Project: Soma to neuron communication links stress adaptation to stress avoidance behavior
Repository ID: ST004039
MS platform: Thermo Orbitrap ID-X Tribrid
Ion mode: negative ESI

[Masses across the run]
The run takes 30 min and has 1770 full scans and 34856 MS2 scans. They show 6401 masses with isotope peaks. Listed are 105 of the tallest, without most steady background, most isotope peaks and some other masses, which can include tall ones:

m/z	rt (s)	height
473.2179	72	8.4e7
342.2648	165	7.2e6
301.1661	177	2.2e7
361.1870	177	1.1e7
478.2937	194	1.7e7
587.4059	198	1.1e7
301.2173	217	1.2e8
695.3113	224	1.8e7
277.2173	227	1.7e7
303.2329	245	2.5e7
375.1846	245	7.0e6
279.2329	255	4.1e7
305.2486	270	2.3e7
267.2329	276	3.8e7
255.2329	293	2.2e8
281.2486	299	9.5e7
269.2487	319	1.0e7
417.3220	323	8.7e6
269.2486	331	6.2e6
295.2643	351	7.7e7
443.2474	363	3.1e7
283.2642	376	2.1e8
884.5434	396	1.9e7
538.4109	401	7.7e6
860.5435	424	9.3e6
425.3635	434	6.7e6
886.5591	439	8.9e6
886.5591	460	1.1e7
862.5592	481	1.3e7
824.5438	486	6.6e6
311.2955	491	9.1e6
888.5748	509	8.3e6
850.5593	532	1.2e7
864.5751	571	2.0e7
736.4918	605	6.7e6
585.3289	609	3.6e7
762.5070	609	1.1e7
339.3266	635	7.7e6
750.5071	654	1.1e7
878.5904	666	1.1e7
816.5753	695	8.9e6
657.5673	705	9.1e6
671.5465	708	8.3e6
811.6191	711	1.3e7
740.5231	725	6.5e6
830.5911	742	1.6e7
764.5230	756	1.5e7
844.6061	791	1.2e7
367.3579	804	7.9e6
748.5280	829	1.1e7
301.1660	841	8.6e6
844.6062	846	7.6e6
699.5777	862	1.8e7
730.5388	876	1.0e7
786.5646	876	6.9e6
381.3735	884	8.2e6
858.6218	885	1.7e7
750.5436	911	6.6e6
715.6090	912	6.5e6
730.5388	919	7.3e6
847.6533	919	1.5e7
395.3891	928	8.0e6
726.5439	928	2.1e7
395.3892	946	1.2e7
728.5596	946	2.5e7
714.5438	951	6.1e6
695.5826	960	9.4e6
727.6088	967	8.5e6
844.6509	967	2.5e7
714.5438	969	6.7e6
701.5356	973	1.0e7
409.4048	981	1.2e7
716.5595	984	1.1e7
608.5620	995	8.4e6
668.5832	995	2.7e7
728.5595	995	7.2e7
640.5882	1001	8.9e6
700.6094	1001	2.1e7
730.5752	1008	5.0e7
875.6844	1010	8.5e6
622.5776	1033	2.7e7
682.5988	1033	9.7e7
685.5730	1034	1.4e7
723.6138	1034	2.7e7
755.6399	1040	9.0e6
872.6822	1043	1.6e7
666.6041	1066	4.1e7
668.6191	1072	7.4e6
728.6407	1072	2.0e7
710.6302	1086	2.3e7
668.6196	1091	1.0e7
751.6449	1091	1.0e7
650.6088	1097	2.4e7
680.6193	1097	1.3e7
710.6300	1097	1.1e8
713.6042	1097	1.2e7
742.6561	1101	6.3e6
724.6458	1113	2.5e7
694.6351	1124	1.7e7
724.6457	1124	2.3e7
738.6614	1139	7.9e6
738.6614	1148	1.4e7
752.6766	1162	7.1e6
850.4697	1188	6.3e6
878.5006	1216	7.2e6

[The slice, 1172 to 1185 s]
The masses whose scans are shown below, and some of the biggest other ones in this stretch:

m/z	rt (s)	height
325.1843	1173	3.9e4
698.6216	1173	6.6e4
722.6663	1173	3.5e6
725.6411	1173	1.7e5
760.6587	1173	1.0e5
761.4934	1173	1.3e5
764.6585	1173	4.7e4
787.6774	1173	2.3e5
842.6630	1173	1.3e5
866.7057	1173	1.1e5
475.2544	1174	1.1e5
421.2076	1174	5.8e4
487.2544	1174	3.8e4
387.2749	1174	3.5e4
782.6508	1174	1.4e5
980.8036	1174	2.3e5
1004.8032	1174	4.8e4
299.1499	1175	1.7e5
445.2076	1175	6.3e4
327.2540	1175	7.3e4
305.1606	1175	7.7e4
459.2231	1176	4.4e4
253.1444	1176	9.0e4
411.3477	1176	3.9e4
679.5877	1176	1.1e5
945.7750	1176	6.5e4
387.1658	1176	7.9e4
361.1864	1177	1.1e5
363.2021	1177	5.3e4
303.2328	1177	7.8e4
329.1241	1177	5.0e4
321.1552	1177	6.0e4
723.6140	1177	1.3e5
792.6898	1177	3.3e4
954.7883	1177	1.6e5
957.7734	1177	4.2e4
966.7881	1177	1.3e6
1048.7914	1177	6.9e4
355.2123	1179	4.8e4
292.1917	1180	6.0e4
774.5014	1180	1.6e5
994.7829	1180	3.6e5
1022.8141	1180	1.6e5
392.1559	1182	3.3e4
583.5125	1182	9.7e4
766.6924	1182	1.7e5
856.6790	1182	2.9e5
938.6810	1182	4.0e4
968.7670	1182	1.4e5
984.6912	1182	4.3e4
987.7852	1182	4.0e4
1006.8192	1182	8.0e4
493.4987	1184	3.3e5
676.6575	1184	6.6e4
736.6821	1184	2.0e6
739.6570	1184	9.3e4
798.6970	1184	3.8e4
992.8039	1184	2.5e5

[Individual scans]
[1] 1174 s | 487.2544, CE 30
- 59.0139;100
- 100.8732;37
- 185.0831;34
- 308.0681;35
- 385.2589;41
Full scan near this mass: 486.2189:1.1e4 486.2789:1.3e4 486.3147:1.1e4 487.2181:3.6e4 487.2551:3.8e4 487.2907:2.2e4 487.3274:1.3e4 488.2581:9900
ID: Best ion formula, uncertain: C24H39O10-. The spectrum may be mixed.
Peak formulas, by exact mass:
  m/z 385.2589 C21H37O6-
  m/z 59.0139 C2H3O2-

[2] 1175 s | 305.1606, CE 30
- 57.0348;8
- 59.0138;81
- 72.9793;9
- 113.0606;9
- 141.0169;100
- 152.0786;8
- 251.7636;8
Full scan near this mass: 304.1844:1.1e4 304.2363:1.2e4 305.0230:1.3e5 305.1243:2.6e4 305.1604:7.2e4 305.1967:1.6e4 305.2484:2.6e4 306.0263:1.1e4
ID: Best ion formula, uncertain: C14H25O7-. This scan alone may not settle the call. The spectrum may be mixed.

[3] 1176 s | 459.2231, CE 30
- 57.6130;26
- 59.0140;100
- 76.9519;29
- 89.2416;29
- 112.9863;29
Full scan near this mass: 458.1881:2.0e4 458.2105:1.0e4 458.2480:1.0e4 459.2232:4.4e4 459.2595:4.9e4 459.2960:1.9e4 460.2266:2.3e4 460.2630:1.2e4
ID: Best ion formula, uncertain: C22H35O10-. Another ion of the same compound would help confirm this. Much of the strong signal is not assigned to this ion. The spectrum may be mixed.

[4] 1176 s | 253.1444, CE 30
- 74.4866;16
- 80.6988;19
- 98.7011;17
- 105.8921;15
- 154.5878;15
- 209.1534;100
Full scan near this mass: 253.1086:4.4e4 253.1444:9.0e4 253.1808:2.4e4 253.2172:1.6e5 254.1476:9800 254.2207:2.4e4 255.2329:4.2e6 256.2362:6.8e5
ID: Composition C14H21O4-; not identified further. This scan alone may not settle the call. The spectrum may be mixed.

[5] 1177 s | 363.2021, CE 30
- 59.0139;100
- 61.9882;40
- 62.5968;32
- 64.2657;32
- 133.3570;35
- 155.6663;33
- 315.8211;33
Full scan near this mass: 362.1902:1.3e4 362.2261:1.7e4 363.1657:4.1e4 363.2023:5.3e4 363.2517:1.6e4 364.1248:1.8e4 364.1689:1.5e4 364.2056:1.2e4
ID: Best ion formula, uncertain: C17H31O8-. Much of the strong signal is not assigned to this ion. The spectrum may be mixed.

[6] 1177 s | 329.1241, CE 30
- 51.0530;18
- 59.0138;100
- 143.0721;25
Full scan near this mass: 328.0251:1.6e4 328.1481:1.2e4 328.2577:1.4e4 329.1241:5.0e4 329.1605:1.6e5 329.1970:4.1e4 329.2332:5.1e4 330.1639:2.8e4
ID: Best ion formula, uncertain: C15H21O8-. The spectrum may be mixed.
Peak formulas, by exact mass:
  m/z 143.0721 C7H11O3-
  m/z 59.0138 C2H3O2-

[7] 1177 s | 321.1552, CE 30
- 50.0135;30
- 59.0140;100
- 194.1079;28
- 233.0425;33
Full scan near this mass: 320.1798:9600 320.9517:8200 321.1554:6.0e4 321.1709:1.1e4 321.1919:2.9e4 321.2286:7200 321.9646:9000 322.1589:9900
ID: Best ion formula, uncertain: C14H25O8-. The spectrum may be mixed.
Peak formulas, by exact mass:
  m/z 59.0140 C2H3O2-

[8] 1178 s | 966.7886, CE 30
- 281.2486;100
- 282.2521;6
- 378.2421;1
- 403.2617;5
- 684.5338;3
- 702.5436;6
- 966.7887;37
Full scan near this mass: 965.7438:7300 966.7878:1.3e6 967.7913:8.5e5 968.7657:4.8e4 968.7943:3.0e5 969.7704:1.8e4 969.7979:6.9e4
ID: C57H109NO8P-; most likely C57H110NO8P as [M-H]-. No structure assigned. Likely class: Glycerophospholipids.
Peak formulas, by exact mass:
  m/z 966.7887 precursor
  m/z 702.5436 C39H77NO7P-
  m/z 403.2617 C21H40O5P-
  m/z 281.2486 C18H33O2-
Possible structures for C57H110NO8P [M-H]- (probability):
  CCCCCCC=CCCCCCCCCCC(=O)OC(COC=CCCCCCCCCCCCCCCCC)COP(=O)(O)OCCNC(=O)CCCCCCCCCCCCCCC (0.27)
  none of these (0.73)

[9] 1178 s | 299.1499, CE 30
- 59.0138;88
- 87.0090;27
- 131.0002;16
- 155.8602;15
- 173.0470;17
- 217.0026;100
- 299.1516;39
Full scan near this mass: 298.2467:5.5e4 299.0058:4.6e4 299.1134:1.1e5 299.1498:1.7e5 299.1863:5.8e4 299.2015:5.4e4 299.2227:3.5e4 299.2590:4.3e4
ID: Best ion formula, uncertain: C15H23O6-. This scan alone may not settle the call. The spectrum may be mixed.

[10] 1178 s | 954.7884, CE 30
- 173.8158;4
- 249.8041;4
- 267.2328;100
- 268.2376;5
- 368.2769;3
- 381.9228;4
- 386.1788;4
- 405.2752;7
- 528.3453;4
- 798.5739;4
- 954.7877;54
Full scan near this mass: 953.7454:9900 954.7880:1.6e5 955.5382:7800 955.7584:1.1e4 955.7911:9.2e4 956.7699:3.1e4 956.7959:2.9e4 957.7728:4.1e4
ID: Best ion formula, uncertain: C56H109NO8P-.
Peak formulas, by exact mass:
  m/z 954.7877 precursor
  m/z 267.2328 C17H31O2-

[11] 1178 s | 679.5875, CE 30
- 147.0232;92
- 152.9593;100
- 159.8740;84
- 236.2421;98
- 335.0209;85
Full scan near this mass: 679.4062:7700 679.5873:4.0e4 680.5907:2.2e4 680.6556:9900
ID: Best ion formula, uncertain: C42H79O6-. This scan alone may not settle the call. Much of the strong signal is not assigned to this ion.

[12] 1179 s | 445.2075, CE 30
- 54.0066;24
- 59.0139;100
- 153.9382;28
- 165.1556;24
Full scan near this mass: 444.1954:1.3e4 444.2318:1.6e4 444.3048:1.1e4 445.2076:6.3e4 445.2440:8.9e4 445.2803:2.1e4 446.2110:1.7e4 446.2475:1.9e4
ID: Best ion formula, uncertain: C21H33O10-. This scan alone may not settle the call. The spectrum may be mixed.
Peak formulas, by exact mass:
  m/z 59.0139 C2H3O2-

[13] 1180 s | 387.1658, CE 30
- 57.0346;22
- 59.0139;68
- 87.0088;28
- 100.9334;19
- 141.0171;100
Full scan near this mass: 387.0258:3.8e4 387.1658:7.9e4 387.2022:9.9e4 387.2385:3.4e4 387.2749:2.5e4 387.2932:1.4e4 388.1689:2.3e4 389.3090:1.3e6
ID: Best ion formula, uncertain: C18H27O9-. This scan alone may not settle the call. Much of the strong signal is not assigned to this ion. The spectrum may be mixed.

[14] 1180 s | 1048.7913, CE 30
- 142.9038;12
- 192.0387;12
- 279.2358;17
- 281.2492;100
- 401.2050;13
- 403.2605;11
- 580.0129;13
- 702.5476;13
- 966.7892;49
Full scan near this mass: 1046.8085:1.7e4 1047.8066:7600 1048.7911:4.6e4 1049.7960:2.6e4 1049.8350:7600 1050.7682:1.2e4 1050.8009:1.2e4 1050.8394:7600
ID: Comes out with scan 8, and the two masses fit one molecule, C57H110NO8P, as [M-H]- there and [M-H+CH3COONa]- here. That would make the ion C59H112NNaO10P-.
Peak formulas, by exact mass:
  m/z 403.2605 C19H41NaO5P-
  m/z 281.2492 C18H33O2-

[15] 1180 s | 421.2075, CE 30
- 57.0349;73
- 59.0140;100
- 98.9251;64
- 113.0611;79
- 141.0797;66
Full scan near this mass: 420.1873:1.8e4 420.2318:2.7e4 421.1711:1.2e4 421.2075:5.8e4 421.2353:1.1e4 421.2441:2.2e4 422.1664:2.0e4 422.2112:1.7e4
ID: Best ion formula, uncertain: C19H33O10-. The spectrum may be mixed.
Peak formulas, by exact mass:
  m/z 113.0611 C6H9O2-
  m/z 59.0140 C2H3O2-
  m/z 57.0349 C3H5O-

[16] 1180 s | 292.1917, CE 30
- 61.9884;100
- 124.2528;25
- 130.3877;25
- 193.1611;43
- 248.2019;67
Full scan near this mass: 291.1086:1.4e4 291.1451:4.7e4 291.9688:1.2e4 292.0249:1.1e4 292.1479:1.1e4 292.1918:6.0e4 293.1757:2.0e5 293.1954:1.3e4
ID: Composition C17H26NO3-; not identified further. Another ion of the same compound would help confirm this.
Peak formulas, by exact mass:
  m/z 248.2019 C16H26NO- (loss of CO2)

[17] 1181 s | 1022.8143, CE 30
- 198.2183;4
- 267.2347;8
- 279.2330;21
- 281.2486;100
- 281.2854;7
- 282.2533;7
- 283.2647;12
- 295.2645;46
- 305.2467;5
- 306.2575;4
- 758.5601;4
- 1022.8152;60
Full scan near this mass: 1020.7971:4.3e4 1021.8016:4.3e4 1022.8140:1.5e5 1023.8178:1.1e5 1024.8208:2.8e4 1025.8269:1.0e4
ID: C60H113NO9P-; most likely C60H114NO9P as [M-H]-. No structure assigned. Likely class: Glycerophospholipids.
Peak formulas, by exact mass:
  m/z 1022.8152 precursor
  m/z 295.2645 C19H35O2-
  m/z 283.2647 C18H35O2-
  m/z 281.2854 C19H37O-
  m/z 281.2486 C18H33O2-
  m/z 279.2330 C18H31O2-
Possible structures for C60H114NO9P [M-H]- (probability):
  CCCCCCCCC=CCCCCCCCC(=O)NCCOP(=O)(O)OCC(COC(=O)CCCCCCCC=CCCCCCCCC)OC(=O)CCCCCCCCCCCCCCCCCC (0.13)
  CCCCCCCCC=CCCCCCCCC(=O)OCC(COP(=O)(O)OCCNC(=O)CCCCCCCCCCCCCCCCCC)OC(=O)CCCCCCCC=CCCCCCCCC (0.06)
  CCCCCCCCC=CCCCCCCCC(=O)OC(COC(=O)CCCCCCCC=CCCCCCCCCC)COP(=O)(O)OCCNC(=O)CCCCCCCCCCCCCCCCC (in silico) (0.05)
  CCCCCCCCC=CCCCCCCCCCC(=O)OCC(COP(=O)(O)OCCNC(=O)CCCCCCCC=CCCCCCCCC)OC(=O)CCCCCCCCCCCCCCCC (0.03)
  none of these (0.73)

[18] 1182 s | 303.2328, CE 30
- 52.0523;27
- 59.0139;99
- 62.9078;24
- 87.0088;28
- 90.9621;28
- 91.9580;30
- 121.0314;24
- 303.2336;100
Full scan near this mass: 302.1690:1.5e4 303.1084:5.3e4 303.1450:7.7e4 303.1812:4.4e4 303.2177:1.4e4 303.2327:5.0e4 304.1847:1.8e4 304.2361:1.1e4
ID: Best ion formula, uncertain: C20H31O2-. The spectrum may be mixed.

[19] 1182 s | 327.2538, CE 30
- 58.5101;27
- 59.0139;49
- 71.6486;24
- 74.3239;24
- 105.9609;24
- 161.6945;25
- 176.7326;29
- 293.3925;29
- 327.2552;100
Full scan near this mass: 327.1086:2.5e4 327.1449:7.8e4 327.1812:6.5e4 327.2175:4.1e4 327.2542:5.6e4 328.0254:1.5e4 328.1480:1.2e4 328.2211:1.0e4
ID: Composition C19H35O4-; not identified further. This scan alone may not settle the call. Much of the strong signal is not assigned to this ion. The spectrum may be mixed.

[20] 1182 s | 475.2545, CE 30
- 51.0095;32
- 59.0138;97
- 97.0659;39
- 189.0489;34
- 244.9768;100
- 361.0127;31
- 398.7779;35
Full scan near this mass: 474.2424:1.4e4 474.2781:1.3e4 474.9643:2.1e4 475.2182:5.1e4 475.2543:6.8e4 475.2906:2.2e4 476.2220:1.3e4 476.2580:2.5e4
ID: Best ion formula, uncertain: C23H39O10-. Another ion of the same compound would help confirm this. Much of the strong signal is not assigned to this ion. The spectrum may be mixed.

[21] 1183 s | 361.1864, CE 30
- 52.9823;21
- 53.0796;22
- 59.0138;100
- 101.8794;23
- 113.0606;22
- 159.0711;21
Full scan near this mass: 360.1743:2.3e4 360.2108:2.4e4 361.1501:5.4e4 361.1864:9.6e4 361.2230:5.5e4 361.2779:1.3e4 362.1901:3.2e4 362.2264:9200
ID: Best ion formula, uncertain: C17H29O8-. The spectrum may be mixed.
Peak formulas, by exact mass:
  m/z 113.0606 C6H9O2-
  m/z 59.0138 C2H3O2-

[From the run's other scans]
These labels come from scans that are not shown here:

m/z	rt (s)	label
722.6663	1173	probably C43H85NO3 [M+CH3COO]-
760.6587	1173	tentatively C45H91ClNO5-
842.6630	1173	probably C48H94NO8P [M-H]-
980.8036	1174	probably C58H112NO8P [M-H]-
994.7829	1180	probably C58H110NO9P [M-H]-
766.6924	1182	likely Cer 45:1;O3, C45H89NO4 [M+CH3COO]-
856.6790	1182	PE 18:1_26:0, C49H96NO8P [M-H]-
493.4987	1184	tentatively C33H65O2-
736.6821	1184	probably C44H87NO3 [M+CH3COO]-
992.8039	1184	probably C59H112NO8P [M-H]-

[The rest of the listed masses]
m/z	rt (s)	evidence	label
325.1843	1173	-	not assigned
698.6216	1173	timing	probably [M+Cl]- of the molecule that gives 722.6663 (C43H85NO3)
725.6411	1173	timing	probably [M+NO3]- of the molecule that gives 722.6663 (C43H85NO3)
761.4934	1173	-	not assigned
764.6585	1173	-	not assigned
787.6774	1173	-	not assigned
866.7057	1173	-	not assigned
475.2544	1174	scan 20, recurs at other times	tentatively C23H39O10- (the spectrum may be mixed) (perhaps background, or a peak's tail)
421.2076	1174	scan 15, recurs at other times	tentatively C19H33O10- (the spectrum may be mixed) (perhaps background, or a peak's tail)
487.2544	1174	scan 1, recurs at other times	tentatively C24H39O10- (the spectrum may be mixed) (perhaps background, or a peak's tail)
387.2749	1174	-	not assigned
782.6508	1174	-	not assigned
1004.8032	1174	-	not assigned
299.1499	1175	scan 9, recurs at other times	tentatively C15H23O6- (the spectrum may be mixed) (perhaps background, or a peak's tail)
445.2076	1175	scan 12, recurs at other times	tentatively C21H33O10- (the spectrum may be mixed) (perhaps background, or a peak's tail)
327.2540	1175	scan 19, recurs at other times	probably C19H35O4- (the spectrum may be mixed) (perhaps background, or a peak's tail)
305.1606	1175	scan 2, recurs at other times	tentatively C14H25O7- (the spectrum may be mixed) (perhaps background, or a peak's tail)
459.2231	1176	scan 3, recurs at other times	tentatively C22H35O10- (the spectrum may be mixed) (perhaps background, or a peak's tail)
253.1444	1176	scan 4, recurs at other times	probably C14H21O4- (the spectrum may be mixed) (perhaps background, or a peak's tail)
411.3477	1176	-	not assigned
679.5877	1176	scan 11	tentatively C42H79O6- (the spectrum may be mixed)
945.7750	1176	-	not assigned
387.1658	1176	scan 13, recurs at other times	tentatively C18H27O9- (the spectrum may be mixed) (perhaps background, or a peak's tail)
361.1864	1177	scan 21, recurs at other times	tentatively C17H29O8- (the spectrum may be mixed) (perhaps background, or a peak's tail)
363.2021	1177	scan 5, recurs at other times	tentatively C17H31O8- (the spectrum may be mixed) (perhaps background, or a peak's tail)
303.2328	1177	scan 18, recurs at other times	tentatively C20H31O2- (the spectrum may be mixed) (perhaps background, or a peak's tail)
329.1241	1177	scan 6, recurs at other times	tentatively C15H21O8- (the spectrum may be mixed) (perhaps background, or a peak's tail)
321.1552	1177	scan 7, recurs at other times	tentatively C14H25O8- (the spectrum may be mixed) (perhaps background, or a peak's tail)
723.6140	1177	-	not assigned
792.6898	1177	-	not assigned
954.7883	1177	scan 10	tentatively C56H109NO8P-
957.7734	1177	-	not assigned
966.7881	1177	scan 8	probably C57H110NO8P [M-H]-
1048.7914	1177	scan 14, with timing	probably [M-H+CH3COONa]- of the molecule that gives 966.7881 (C57H110NO8P)
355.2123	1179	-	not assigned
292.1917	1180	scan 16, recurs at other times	probably C17H26NO3- (perhaps background, or a peak's tail)
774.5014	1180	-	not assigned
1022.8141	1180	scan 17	probably C60H114NO9P [M-H]-
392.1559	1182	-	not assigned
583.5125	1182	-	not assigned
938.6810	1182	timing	probably [M-H+CH3COONa]- of the molecule that gives 856.6790 (PE 18:1_26:0)
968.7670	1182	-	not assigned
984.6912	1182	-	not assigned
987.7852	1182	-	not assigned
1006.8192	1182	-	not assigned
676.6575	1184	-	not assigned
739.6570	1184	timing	probably [M+NO3]- of the molecule that gives 736.6821 (C44H87NO3)
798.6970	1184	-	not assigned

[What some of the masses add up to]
- At 1173 s, 3 masses probably come from one molecule, C43H85NO3: 722.6663 [M+CH3COO]-, 698.6216 [M+Cl]- and 725.6411 [M+NO3]-.
- At 1177 s, 2 masses probably come from one molecule, C57H110NO8P: 966.7881 [M-H]- and 1048.7914 [M-H+CH3COONa]-.
- At 1182 s, 2 masses probably come from one molecule, PE 18:1_26:0 (C49H96NO8P): 856.6790 [M-H]- and 938.6810 [M-H+CH3COONa]-.
- At 1184 s, 2 masses probably come from one molecule, C44H87NO3: 736.6821 [M+CH3COO]- and 739.6570 [M+NO3]-.